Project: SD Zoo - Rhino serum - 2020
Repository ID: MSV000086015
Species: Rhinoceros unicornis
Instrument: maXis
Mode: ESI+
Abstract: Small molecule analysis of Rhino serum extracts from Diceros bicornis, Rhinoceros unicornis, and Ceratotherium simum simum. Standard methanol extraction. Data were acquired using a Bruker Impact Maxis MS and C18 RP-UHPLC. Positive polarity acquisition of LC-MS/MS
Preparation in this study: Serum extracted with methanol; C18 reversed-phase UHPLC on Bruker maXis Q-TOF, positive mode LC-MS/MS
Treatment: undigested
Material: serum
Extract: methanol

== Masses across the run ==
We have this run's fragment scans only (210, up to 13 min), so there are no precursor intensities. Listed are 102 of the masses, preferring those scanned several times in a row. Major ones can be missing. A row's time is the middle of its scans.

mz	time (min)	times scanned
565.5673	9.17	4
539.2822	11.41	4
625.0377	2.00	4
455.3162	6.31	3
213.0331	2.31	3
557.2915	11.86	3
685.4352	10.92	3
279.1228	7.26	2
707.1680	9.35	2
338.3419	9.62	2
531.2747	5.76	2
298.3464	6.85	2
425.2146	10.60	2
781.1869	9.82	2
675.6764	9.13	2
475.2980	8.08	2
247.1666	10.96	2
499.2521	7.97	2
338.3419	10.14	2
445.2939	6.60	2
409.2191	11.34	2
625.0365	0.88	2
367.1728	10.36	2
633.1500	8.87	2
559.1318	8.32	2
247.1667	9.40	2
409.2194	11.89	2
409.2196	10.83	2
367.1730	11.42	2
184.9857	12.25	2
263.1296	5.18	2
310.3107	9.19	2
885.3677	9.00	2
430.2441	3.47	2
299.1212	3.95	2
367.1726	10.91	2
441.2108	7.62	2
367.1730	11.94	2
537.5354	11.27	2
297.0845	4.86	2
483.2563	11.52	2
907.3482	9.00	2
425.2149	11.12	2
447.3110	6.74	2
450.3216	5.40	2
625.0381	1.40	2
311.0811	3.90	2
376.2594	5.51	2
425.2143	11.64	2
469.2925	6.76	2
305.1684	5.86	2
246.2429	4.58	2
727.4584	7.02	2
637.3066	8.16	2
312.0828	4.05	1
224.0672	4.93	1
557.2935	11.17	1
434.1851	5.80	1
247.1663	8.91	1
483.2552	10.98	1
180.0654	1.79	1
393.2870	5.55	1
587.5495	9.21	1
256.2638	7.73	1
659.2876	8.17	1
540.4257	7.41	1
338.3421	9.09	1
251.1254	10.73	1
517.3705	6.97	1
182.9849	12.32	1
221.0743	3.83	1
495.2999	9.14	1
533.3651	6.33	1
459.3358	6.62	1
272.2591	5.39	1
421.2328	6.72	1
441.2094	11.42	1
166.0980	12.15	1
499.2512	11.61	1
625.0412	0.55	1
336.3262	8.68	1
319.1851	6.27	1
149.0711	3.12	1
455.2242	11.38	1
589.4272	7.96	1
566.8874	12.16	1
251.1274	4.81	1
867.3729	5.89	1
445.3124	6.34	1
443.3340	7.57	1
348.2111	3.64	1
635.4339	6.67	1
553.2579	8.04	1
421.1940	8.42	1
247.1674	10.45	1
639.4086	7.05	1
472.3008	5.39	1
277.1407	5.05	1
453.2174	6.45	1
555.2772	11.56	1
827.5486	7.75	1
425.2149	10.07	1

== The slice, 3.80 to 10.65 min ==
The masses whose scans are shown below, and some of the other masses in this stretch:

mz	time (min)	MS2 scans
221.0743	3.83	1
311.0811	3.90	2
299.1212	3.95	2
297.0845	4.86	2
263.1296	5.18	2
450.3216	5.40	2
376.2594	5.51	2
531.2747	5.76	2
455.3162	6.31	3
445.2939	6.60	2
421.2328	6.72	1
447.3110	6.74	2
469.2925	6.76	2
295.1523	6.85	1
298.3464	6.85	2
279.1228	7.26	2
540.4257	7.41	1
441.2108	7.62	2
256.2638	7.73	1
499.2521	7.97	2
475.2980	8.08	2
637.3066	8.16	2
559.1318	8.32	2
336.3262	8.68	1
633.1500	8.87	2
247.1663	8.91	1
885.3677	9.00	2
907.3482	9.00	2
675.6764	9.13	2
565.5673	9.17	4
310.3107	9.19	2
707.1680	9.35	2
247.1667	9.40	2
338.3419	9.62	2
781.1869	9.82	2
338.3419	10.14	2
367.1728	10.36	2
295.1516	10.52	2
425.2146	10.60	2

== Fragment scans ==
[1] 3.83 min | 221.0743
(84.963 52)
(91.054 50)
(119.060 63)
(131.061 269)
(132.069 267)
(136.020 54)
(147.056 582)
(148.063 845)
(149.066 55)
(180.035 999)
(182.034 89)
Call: Formula C11H12N2OS ([M+H]+), rings plus double bonds: 7. No structure assigned.
Fragment ions:
- 180.035 C8H8N2OS+•
- 148.063 C8H8N2O+•
- 147.056 C8H7N2O+ (C3H6S lost)
- 132.069 C8H8N2+•
- 131.061 C8H7N2+ (C3H6OS lost)
- 119.060 C7H7N2+
- 91.054 C7H7+

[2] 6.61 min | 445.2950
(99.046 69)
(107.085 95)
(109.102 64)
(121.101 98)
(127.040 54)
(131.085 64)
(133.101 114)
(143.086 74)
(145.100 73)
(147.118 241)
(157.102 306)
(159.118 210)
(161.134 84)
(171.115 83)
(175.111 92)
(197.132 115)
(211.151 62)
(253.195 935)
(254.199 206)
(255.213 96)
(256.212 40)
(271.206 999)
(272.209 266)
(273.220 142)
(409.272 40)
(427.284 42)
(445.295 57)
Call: Ion C27H41O5+, likely [M+H]+ of C27H40O5; structure open. Estimated probability 0.97. Likely class: Steroids and steroid derivatives.
Fragment ions:
- 445.295 C27H41O5+ (precursor)
- 427.284 C27H39O4+ (H2O lost)
- 409.272 C27H37O3+ (2 H2O lost)
- 273.220 C19H29O+
- 271.206 C19H27O+
- 255.213 C19H27+
- 253.195 C19H25+
- 197.132 C15H17+
- 175.111 C12H15O+
- 161.134 C12H17+
- 159.118 C12H15+
- 157.102 C12H13+
- 147.118 C11H15+
- 143.086 C11H11+
- 133.101 C10H13+
- 131.085 C10H11+
- 127.040 C6H7O3+
- 121.101 C9H13+
- 109.102 C8H13+
- 107.085 C8H11+

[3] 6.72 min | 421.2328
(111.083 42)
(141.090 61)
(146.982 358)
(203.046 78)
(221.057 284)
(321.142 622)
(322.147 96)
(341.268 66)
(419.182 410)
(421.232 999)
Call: Ion C18H39NaO7P+, likely [M+Na]+ of C18H39O7P; structure open. Estimated probability 0.96. Likely class: Organic phosphoric acids and derivatives.
Fragment ions:
- 421.232 C18H39NaO7P+ (precursor)
- 341.268 C18H38NaO4+ (HPO3 lost)
- 321.142 C12H27NaO6P+
- 146.982 C2H5NaO4P+
Chance of each structure for C18H39O7P [M+Na]+:
- 0.17 Tri(butoxyethyl)phosphate, CCCCOCCOP(=O)(OCCOCCCC)OCCOCCCC
- 0.83 other

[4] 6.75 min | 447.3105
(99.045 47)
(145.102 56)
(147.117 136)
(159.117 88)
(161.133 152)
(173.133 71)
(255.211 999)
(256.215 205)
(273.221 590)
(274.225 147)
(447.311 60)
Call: Ion C27H43O5+, likely [M+H]+ of C27H42O5; structure open. Estimated probability 0.97. Likely class: Steroids and steroid derivatives.
Fragment ions:
- 447.311 C27H43O5+ (precursor)
- 273.221 C19H29O+
- 255.211 C19H27+
- 173.133 C13H17+
- 161.133 C12H17+
- 159.117 C12H15+
- 147.117 C11H15+
- 99.045 C5H7O2+

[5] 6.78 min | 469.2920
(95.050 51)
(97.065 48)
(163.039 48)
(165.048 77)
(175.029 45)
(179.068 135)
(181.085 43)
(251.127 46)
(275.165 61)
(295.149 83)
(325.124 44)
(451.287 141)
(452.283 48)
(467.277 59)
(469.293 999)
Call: Comes out with scan 4, and together they fit one molecule, C27H42O5, as [M+H]+ there and [M+Na]+ here. That would make the ion C27H42NaO5+.

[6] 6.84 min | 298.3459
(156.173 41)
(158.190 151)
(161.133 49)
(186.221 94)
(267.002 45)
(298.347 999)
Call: The ion is C20H44N+. Estimated probability 1.00. Likely class: Organonitrogen compounds.
Fragment ions:
- 298.347 C20H44N+ (precursor)
- 186.221 C12H28N+
- 158.190 C10H24N+

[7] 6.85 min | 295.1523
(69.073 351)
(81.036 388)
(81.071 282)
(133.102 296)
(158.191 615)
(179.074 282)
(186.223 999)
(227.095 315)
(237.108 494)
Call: Ion formula probably C16H23O5+. This spectrum alone may not be enough to confirm it. Much of the strong signal is not assigned to this ion.

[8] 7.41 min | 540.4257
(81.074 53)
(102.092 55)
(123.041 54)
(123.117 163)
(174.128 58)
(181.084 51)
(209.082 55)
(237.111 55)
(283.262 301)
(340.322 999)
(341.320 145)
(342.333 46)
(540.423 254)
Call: Ion C31H58NO6+, likely [M+H]+ of C31H57NO6; structure open. Estimated probability 0.80. Likely class: Fatty Acyls.
Fragment ions:
- 540.423 C31H58NO6+ (precursor)
- 340.322 C21H42NO2+
- 283.262 C18H35O2+
- 237.111 C13H17O4+
- 209.082 C11H13O4+
- 174.128 C12H16N+
- 123.117 C9H15+
- 102.092 C5H12NO+
Chance of each structure for C31H57NO6 [M+H]+:
- 0.23 CCCCCCCCCCCCCCCC(=O)OCCN1C(C)(C)CC(OC(=O)CCC(=O)O)CC1(C)C (in silico)
- 0.77 other

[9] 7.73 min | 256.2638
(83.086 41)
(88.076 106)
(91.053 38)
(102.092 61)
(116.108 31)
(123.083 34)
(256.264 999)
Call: [M+H]+ of C16H33NO; probably Palmitamide, CCCCCCCCCCCCCCCC(N)=O or a near isomer. Estimated probability 0.74. Likely class: Fatty Acyls.
Fragment ions:
- 256.264 C16H34NO+ (precursor)
- 102.092 C5H12NO+
- 88.076 C4H10NO+
- 83.086 C6H11+

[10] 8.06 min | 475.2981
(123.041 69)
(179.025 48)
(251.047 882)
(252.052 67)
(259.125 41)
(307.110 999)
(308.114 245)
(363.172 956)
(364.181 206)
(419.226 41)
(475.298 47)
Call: Ion C28H44O4P+, likely [M+H]+ of C28H43O4P; structure open. Estimated probability 0.90. Likely class: Organic phosphoric acids and derivatives.
Fragment ions:
- 475.298 C28H44O4P+ (precursor)
- 364.181 C20H29O4P+•
- 363.172 C20H28O4P+
- 307.110 C16H20O4P+
- 251.047 C12H12O4P+

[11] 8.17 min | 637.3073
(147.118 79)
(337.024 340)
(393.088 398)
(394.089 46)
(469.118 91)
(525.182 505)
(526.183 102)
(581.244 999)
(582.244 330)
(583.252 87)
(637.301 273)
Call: Ion formula probably C33H51O8P2+. Estimated probability 0.58.
Fragment ions:
- 637.301 C33H51O8P2+ (precursor)
- 581.244 C29H43O8P2+ (C4H8 lost)
- 525.182 C25H35O8P2+
- 469.118 C21H27O8P2+
- 393.088 C15H23O8P2+
- 337.024 C11H15O8P2+
Chance of each structure for C33H50O8P2 [M+H]+:
- 0.47 CC(C)(C)c1ccc(OP2(=O)OCC3(CO2)COP(=O)(Oc2ccc(C(C)(C)C)cc2C(C)(C)C)OC3)c(C(C)(C)C)c1
- 0.53 other

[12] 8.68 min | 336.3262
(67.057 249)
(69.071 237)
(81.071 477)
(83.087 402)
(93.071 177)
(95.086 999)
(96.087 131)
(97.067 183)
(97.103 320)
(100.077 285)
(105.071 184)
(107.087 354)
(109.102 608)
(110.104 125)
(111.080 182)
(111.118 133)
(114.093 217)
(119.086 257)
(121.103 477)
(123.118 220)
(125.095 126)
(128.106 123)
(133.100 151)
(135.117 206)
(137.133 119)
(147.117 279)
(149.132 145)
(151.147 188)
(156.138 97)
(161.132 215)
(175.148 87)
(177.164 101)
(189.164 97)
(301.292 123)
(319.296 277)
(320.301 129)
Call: The ion is C22H42NO+. Estimated probability 0.97.
Fragment ions:
- 177.164 C13H21+
- 175.148 C13H19+
- 161.132 C12H17+
- 156.138 C9H18NO+
- 151.147 C11H19+
- 149.132 C11H17+
- 147.117 C11H15+
- 137.133 C10H17+
- 135.117 C10H15+
- 133.100 C10H13+
- 128.106 C7H14NO+
- 125.095 C8H13O+
- 123.118 C9H15+
- 119.086 C9H11+
- 111.080 C7H11O+
- 109.102 C8H13+
- 105.071 C8H9+
- 95.086 C7H11+
- 93.071 C7H9+
- 83.087 C6H11+
- 81.071 C6H9+

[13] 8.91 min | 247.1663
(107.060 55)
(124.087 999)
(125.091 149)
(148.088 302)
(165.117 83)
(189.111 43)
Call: Ion formula probably C12H19N6+. Estimated probability 0.74.
Fragment ions:
- 148.088 C8H10N3+ (C4H9N3 lost)
- 124.087 C6H10N3+
- 107.060 C6H7N2+

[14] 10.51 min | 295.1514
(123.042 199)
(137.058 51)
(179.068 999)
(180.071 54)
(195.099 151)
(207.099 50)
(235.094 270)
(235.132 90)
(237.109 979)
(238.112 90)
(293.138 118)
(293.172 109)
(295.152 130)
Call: Ion formula probably C14H24NaO5+. Estimated probability 0.80.
Fragment ions:
- 295.152 C14H24NaO5+ (precursor)
- 237.109 C11H18NaO4+ (C3H6O lost)
- 235.094 C11H16NaO4+ (C3H8O lost)
- 207.099 C10H16NaO3+ (C4H8O2 lost)
- 195.099 C9H16NaO3+
- 179.068 C8H12NaO3+
- 137.058 C6H10NaO2+
Chance of each structure for C14H24O5 [M+Na]+:
- 0.16 1,2-bis[(4S)-2,2-dimethyl-1,3-dioxolan-4-yl]but-3-en-2-ol, C=CC(O)(CC1COC(C)(C)O1)C1COC(C)(C)O1
- 0.84 other

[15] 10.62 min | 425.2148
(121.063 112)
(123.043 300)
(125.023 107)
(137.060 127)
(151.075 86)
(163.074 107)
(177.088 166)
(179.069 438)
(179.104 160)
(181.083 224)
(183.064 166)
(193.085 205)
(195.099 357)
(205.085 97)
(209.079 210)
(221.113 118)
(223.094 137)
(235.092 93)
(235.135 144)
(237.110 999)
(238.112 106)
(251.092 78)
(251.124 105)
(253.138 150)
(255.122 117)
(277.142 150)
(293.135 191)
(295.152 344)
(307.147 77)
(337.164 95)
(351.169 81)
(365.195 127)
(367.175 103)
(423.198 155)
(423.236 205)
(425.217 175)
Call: Ion C20H34NaO8+, likely [M+Na]+ of C20H34O8; structure open. Estimated probability 0.89.
Fragment ions:
- 425.217 C20H34NaO8+ (precursor)
- 365.195 C18H30NaO6+ (C2H4O2 lost)
- 295.152 C14H24NaO5+
- 293.135 C14H22NaO5+
- 277.142 C14H22NaO4+
- 251.124 C12H20NaO4+
- 237.110 C11H18NaO4+
- 223.094 C10H16NaO4+
- 209.079 C9H14NaO4+
- 205.085 C10H14NaO3+
- 195.099 C9H16NaO3+
- 193.085 C9H14NaO3+
- 183.064 C7H12NaO4+
- 181.083 C8H14NaO3+
- 179.104 C9H16NaO2+
- 177.088 C9H14NaO2+
- 151.075 C9H11O2+
- 137.060 C8H9O2+
- 125.023 C6H5O3+
- 121.063 C6H10NaO+

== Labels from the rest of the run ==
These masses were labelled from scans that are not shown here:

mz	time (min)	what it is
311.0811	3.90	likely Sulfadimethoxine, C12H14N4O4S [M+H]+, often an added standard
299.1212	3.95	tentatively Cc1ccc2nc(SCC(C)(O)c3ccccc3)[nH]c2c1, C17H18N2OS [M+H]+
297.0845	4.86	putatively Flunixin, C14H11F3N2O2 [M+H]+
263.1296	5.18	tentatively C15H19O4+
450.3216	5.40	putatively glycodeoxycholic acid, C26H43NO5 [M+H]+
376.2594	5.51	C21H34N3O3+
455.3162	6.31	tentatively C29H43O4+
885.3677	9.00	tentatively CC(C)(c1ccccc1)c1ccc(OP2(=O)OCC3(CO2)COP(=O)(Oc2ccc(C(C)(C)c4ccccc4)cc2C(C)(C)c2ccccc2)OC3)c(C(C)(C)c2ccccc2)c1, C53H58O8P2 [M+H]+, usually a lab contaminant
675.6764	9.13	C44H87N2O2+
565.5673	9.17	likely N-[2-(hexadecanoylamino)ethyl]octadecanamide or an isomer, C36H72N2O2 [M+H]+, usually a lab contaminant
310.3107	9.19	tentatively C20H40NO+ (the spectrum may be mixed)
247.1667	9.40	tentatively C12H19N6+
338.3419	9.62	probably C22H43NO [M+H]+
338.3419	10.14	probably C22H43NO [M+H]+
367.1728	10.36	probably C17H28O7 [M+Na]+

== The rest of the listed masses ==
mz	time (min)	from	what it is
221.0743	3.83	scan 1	probably C11H12N2OS [M+H]+
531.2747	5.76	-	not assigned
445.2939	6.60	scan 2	probably C27H40O5 [M+H]+
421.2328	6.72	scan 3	probably C18H39O7P [M+Na]+
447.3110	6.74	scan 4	probably C27H42O5 [M+H]+
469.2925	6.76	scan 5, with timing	probably [M+Na]+ of the molecule that gives 447.3110 (C27H42O5)
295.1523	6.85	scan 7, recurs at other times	tentatively C16H23O5+ (the spectrum may be mixed) (perhaps background, or a peak's tail)
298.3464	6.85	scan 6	C20H44N+
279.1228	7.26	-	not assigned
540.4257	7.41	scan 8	probably C31H57NO6 [M+H]+
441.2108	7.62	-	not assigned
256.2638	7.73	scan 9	likely Palmitamide or an isomer, C16H33NO [M+H]+, usually a lab contaminant
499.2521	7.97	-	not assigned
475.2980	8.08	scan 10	probably C28H43O4P [M+H]+
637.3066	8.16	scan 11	tentatively C33H51O8P2+
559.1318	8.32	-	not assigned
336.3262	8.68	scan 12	C22H42NO+
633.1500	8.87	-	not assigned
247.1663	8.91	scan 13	tentatively C12H19N6+
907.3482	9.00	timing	probably [M+Na]+ of the molecule that gives 885.3677 (C53H58O8P2), usually a lab contaminant
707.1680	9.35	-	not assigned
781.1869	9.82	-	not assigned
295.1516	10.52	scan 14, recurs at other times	tentatively C14H24NaO5+ (perhaps background, or a peak's tail)
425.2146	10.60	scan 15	probably C20H34O8 [M+Na]+

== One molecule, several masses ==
- At 6.74 min, 2 masses probably come from one molecule, C27H42O5: 447.3110 [M+H]+ and 469.2925 [M+Na]+.
- At 9.00 min, 2 masses probably come from one molecule, tentatively CC(C)(c1ccccc1)c1ccc(OP2(=O)OCC3(CO2)COP(=O)(Oc2ccc(C(C)(C)c4ccccc4)cc2C(C)(C)c2ccccc2)OC3)c(C(C)(C)c2ccccc2)c1 (C53H58O8P2), usually a lab contaminant: 885.3677 [M+H]+ and 907.3482 [M+Na]+.